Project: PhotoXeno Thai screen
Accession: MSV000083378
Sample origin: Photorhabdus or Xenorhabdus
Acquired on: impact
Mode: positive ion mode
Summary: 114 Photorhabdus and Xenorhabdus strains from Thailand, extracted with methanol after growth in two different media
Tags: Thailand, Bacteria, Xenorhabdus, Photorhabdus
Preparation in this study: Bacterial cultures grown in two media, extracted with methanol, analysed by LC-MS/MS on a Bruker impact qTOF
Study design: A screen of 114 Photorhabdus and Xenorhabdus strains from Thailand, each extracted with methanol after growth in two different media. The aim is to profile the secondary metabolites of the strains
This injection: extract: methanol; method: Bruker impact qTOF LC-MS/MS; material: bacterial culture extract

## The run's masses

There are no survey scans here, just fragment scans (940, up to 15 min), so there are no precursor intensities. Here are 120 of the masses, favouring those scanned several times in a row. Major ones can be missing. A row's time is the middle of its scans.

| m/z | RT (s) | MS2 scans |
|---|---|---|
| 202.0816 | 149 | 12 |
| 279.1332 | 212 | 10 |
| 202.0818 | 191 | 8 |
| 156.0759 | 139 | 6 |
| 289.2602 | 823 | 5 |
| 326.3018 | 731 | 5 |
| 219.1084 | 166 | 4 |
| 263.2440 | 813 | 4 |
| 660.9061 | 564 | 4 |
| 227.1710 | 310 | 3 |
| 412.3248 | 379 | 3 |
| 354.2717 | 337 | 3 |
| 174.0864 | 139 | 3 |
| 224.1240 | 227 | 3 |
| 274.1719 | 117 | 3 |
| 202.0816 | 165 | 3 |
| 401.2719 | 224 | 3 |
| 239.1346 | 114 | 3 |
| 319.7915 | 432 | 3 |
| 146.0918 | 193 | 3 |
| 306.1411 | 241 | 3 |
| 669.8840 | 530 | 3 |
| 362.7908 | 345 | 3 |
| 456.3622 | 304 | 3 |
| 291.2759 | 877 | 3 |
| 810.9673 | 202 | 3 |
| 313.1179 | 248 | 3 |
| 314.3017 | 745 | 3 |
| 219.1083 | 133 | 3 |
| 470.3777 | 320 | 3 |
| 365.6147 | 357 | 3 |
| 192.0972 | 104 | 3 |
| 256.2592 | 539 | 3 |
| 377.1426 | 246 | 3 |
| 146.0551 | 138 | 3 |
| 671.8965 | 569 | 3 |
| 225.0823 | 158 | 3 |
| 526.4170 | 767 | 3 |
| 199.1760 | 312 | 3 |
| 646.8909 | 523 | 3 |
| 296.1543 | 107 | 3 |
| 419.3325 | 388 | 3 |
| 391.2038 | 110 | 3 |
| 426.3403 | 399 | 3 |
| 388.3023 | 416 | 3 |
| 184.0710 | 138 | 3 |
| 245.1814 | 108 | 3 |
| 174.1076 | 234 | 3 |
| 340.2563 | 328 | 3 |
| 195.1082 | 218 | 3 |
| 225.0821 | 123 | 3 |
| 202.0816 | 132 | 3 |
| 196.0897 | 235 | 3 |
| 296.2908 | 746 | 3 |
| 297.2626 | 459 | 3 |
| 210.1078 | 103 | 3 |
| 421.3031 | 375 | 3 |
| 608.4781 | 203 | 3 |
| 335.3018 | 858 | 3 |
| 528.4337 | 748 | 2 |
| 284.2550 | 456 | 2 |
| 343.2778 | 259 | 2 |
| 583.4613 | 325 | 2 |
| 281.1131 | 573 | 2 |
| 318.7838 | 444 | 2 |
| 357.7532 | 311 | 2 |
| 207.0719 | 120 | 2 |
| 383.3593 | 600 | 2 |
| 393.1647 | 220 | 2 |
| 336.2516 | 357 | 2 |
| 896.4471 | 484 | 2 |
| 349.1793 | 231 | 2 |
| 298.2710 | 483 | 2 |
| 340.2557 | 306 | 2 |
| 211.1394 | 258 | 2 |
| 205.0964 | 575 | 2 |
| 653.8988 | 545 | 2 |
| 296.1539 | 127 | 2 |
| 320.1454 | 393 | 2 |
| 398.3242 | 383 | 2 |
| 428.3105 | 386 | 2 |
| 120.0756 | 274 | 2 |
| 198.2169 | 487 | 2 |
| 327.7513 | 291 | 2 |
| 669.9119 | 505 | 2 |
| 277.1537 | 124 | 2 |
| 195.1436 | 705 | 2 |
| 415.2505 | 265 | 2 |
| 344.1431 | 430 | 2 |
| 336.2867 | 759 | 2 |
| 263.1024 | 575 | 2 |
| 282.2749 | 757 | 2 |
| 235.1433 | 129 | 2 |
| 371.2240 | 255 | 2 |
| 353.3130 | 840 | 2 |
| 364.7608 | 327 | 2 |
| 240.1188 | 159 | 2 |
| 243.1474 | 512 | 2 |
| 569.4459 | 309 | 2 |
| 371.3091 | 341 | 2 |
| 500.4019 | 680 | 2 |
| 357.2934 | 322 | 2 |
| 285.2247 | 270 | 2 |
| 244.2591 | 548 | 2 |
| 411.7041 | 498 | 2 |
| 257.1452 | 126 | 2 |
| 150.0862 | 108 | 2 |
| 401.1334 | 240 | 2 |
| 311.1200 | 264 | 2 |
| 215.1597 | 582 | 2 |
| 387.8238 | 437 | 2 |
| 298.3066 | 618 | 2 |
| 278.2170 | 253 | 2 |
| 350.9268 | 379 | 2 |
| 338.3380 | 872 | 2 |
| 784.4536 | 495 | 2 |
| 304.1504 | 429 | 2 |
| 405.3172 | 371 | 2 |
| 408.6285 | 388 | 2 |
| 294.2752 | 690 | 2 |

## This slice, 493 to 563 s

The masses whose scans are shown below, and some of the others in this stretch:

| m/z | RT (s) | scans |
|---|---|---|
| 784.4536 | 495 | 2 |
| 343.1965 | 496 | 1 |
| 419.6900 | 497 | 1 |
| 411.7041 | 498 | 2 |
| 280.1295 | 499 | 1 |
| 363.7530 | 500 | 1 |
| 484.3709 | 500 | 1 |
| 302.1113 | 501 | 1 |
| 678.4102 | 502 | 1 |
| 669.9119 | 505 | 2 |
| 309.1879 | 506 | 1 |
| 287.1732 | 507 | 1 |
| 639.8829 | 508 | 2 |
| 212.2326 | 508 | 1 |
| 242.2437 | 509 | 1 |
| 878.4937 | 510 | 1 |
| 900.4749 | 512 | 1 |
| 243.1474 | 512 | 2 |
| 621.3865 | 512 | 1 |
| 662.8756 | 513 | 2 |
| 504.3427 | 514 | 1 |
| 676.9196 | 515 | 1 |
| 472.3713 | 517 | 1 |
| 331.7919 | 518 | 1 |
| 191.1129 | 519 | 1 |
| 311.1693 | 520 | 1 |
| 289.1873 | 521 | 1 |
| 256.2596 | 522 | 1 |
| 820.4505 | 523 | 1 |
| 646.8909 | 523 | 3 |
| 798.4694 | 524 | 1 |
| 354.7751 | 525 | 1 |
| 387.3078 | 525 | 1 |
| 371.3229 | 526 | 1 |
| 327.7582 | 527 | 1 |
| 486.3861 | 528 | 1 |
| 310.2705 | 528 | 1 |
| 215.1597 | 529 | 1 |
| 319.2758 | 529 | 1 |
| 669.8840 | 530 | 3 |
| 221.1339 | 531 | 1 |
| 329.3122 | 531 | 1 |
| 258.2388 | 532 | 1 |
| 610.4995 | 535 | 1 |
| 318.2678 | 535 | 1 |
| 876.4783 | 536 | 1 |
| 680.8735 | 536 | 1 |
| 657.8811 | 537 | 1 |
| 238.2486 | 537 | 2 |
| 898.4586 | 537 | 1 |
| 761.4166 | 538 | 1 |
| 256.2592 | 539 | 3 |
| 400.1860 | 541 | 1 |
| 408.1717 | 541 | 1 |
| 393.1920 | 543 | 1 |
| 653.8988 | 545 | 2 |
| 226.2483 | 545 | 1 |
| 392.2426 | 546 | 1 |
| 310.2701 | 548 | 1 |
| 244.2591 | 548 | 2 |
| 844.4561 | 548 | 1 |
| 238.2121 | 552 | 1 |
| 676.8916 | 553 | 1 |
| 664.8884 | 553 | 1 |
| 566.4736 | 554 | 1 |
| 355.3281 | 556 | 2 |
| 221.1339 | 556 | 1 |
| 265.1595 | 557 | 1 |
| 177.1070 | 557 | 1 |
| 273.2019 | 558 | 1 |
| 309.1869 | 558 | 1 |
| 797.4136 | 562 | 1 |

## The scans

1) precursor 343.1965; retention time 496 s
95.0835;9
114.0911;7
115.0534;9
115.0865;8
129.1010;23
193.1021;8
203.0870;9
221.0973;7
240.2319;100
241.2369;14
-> Small ions: 115.0865 C5H11N2O+.

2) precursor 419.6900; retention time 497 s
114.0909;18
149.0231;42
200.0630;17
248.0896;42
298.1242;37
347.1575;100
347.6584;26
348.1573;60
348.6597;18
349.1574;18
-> No confident match or formula.

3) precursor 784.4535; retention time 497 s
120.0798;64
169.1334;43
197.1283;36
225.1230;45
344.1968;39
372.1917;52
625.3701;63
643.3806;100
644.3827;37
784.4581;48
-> [M+H]+ of C40H61N7O9; probably Xentrivalpeptide B, CC(=O)NC(C(=O)NC1C(=O)NC(Cc2ccccc2)C(=O)N2CCCC2C(=O)NC(C(C)C)C(=O)NC(C(C)C)C(=O)NC(C(C)C)C(=O)OC1C)C(C)C or a near isomer. Likely class: Peptidomimetics.

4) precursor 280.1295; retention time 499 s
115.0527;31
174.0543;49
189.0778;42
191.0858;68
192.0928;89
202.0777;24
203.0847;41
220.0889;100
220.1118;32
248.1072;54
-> Likely calcium adduct ion: CaC12H25O3Na+.

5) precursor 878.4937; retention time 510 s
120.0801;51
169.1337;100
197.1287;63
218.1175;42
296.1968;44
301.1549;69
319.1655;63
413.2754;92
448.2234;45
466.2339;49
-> The ion is C46H68N7O10+.

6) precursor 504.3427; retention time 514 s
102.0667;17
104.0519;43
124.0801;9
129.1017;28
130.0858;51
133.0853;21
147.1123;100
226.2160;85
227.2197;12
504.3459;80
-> Ion C25H50N3O5S+, likely [M+H]+ of C25H49N3O5S; structure open. Likely class: Polypeptides.
Candidates for C25H49N3O5S [M+H]+, with the chance of each:
21% CCCCCCCCCCCC(O)CC(=O)NC(CCSC)C(=O)NC(CCCCN)C(=O)O (in silico)
79% other

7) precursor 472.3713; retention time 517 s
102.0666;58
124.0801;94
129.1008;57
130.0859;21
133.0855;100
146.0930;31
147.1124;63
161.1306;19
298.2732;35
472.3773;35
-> Ion C25H50N3O5+, likely [M+H]+ of C25H49N3O5; structure open. Likely class: Polypeptides. This scan alone may not settle the call.

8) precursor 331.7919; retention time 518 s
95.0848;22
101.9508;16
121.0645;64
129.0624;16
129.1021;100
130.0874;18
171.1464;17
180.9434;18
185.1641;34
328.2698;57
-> Small ions: 130.0874 C6H12NO2+.

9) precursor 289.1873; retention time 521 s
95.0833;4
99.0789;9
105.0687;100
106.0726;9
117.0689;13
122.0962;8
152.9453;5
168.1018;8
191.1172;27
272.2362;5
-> Ranked ion formulas (unconfirmed): C17H25N2O2+, score 0.15. Small ions: 122.0962 C8H12N+.

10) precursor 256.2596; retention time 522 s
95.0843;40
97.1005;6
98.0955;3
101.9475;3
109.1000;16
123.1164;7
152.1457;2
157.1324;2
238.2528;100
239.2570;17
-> Ion C16H34NO+; neutral C16H33NO, RDBE 1; structure open.

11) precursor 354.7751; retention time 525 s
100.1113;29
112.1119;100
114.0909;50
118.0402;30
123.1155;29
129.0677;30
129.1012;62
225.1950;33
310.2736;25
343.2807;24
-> Small ions: 112.1119 C7H14N+, 100.1113 C6H14N+.

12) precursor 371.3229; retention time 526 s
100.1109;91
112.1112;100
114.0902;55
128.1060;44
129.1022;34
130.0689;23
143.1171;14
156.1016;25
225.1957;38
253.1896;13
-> Ranked ion formulas (unconfirmed): C21H43N2O3+, score 0.87. Small ions: 112.1112 C7H14N+, 100.1109 C6H14N+.

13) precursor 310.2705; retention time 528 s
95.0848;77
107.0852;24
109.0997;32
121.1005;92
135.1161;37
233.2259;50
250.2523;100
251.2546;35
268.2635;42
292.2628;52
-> Tentative composition C19H36NO2+.

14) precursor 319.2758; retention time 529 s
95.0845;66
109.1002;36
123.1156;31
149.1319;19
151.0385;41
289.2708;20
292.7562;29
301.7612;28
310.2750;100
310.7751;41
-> Unknown.

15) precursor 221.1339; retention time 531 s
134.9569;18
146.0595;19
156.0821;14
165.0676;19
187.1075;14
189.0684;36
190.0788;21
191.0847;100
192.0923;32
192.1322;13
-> Unknown.

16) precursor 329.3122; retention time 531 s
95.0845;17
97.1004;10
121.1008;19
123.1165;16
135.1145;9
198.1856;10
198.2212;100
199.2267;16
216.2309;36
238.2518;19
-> Ranked ion formulas (unconfirmed): C19H41N2O2+, score 0.74. The first would be C19H40N2O2 as [M+H]+. Losses from the precursor: C3H9NO2 to 238.2518. Small ions: 97.1004 C7H13+.

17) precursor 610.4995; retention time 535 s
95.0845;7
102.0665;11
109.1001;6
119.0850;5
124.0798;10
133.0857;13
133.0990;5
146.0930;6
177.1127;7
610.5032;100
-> Ion C36H68NO6+, likely [M+NH4]+ of C36H64O6; structure open.

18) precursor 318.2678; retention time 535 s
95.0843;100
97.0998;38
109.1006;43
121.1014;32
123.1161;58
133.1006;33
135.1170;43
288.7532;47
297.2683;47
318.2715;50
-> Small ions: 97.0998 C7H13+.

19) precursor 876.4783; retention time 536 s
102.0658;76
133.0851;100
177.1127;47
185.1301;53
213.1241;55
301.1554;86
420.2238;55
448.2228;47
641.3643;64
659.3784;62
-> Ion C46H66N7O10+, likely [M+H]+ of C46H65N7O10; structure open. Likely class: Peptidomimetics.

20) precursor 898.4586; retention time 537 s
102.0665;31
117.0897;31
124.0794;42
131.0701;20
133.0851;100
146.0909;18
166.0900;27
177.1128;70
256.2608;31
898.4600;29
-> Comes out with scan 19, and the two masses fit one molecule, C46H65N7O10, as [M+H]+ there and [M+Na]+ here. So this ion is probably C46H65N7NaO10+.

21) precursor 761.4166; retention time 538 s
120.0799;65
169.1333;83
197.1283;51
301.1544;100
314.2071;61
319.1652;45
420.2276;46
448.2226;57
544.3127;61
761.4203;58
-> Ion C41H57N6O8+, likely [M+H]+ of C41H56N6O8; structure open. Likely class: Peptidomimetics.
Candidates for C41H56N6O8 [M+H]+, with the chance of each:
13% xentrivalpeptide Q, CC(C)C(NC(=O)Cc1ccccc1)C(=O)NC1C(=O)NC(Cc2ccccc2)C(=O)N2CCCC2C(=O)NC(C(C)C)C(=O)NC(C(C)C)C(=O)OC1C
87% other

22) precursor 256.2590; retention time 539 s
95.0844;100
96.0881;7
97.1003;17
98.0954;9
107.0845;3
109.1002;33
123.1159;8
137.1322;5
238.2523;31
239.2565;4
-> Tentative composition C16H34NO+. This ion alone may not settle the call.

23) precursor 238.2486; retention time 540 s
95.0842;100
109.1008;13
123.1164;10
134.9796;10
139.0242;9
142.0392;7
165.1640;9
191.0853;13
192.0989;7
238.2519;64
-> Tentative composition C16H32N+. This scan alone may not settle the call.

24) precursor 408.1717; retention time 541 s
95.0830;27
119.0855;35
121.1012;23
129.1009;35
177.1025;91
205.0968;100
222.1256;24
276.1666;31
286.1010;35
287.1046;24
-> Losses from the precursor: C8H13NO5 to 205.0968. Small ions: 121.1012 C9H13+.

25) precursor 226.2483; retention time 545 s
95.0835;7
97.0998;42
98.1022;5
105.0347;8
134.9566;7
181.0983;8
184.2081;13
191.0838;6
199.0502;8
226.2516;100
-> No confident match or formula.

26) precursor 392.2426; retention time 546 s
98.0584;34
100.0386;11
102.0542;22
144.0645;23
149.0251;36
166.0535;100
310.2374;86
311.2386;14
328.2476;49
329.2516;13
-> Ion C19H38NO5S+, likely [M+H]+ of C19H37NO5S; structure open. Likely class: Carboxylic acids and derivatives.
Candidates for C19H37NO5S [M+H]+, with the chance of each:
21% CCCCCCCCCCCC(O)CC(=O)NC(CCS(C)=O)C(=O)O (in silico)
79% other

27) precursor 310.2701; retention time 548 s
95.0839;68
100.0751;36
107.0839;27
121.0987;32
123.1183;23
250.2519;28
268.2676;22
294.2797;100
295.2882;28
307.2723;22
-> The ion is C19H36NO2+. This scan alone may not settle the call.

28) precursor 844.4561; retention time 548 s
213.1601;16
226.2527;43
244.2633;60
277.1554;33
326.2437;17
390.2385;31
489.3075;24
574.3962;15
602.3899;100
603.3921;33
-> Tentative composition C45H62N7O9+. This scan alone may not settle the call.

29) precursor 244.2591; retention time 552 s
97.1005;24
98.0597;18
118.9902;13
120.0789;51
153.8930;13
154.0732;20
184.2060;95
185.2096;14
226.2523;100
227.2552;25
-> Tentative composition C15H34NO+. This scan alone may not settle the call.

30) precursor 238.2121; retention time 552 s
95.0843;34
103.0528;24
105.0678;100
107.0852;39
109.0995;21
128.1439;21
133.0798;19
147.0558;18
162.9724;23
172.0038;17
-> Ranked ion formulas (unconfirmed): C15H28NO+, score 0.21. Small ions: 128.1439 C8H18N+.

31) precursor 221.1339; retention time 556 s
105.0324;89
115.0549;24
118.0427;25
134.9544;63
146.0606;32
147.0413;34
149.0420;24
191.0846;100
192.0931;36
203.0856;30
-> No confident match or formula.

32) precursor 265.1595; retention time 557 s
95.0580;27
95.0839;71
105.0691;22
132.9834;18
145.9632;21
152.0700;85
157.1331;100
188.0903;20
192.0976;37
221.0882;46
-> Unassigned.

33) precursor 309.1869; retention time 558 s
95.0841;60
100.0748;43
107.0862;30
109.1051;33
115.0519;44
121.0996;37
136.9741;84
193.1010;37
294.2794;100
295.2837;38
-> Small ions: 107.0862 C8H11+.

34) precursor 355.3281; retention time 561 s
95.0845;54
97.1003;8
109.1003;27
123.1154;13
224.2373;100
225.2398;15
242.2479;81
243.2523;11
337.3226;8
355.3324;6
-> Ranked ion formulas (unconfirmed): C21H43N2O2+, score 0.34. Small ions: 97.1003 C7H13+.

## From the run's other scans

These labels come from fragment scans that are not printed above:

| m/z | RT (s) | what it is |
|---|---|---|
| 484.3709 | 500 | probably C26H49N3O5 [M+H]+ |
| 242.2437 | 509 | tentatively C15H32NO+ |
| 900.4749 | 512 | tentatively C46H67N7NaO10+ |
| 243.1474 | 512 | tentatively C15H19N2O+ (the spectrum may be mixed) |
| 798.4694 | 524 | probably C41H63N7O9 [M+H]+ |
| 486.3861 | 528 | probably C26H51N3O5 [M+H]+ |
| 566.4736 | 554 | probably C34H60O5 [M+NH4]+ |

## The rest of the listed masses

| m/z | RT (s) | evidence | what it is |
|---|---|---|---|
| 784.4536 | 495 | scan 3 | likely Xentrivalpeptide B or an isomer, C40H61N7O9 [M+H]+ |
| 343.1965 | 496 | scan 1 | no label |
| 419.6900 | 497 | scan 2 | no label |
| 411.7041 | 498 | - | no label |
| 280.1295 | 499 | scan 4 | probably a calcium adduct ion |
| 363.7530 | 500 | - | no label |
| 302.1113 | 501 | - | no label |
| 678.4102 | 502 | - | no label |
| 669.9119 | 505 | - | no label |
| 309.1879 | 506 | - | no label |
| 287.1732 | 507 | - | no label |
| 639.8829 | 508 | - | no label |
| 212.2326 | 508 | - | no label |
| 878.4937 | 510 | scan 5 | C46H68N7O10+ |
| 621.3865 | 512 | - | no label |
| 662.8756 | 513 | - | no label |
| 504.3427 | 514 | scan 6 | probably C25H49N3O5S [M+H]+ |
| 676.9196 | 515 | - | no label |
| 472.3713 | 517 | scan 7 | probably C25H49N3O5 [M+H]+ |
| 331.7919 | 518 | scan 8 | no label |
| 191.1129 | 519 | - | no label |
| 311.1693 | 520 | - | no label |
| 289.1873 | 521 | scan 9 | no label |
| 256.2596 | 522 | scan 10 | C16H34NO+ |
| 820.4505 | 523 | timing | probably [M+Na]+ of the molecule that gives 798.4694 (C41H63N7O9) |
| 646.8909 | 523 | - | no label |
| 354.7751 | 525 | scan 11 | no label |
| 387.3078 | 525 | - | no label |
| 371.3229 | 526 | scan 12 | no label |
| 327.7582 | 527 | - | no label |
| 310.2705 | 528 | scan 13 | tentatively C19H36NO2+ |
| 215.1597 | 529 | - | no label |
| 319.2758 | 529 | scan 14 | no label |
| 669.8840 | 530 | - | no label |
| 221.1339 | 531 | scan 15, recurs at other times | no label (perhaps background, or a peak's tail) |
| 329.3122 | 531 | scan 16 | no label |
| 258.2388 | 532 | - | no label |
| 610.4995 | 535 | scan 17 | probably C36H64O6 [M+NH4]+ |
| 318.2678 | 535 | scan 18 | no label |
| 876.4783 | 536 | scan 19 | probably C46H65N7O10 [M+H]+ |
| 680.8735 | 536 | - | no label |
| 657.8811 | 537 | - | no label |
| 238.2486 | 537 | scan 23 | tentatively C16H32N+ |
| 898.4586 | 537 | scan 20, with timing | probably [M+Na]+ of the molecule that gives 876.4783 (C46H65N7O10) |
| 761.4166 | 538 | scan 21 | probably C41H56N6O8 [M+H]+ |
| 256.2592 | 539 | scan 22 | tentatively C16H34NO+ |
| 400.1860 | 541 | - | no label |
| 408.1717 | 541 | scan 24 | no label |
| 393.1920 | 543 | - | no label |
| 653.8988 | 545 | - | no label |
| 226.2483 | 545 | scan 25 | no label |
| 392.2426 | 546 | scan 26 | probably C19H37NO5S [M+H]+ |
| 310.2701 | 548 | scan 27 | probably C19H36NO2+ |
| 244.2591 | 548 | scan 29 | tentatively C15H34NO+ |
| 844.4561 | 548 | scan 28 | tentatively C45H62N7O9+ |
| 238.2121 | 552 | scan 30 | no label |
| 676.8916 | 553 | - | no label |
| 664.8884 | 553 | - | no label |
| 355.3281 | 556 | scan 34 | no label |
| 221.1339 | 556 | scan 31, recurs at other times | no label (perhaps background, or a peak's tail) |
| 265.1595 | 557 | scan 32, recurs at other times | no label (perhaps background, or a peak's tail) |
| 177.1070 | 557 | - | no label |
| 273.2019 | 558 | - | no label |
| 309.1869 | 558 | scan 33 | no label |
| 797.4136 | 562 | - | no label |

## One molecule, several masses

- At 524 s, 2 masses probably come from one molecule, C41H63N7O9: 798.4694 [M+H]+ and 820.4505 [M+Na]+.
- At 536 s, 2 masses probably come from one molecule, C46H65N7O10: 876.4783 [M+H]+ and 898.4586 [M+Na]+.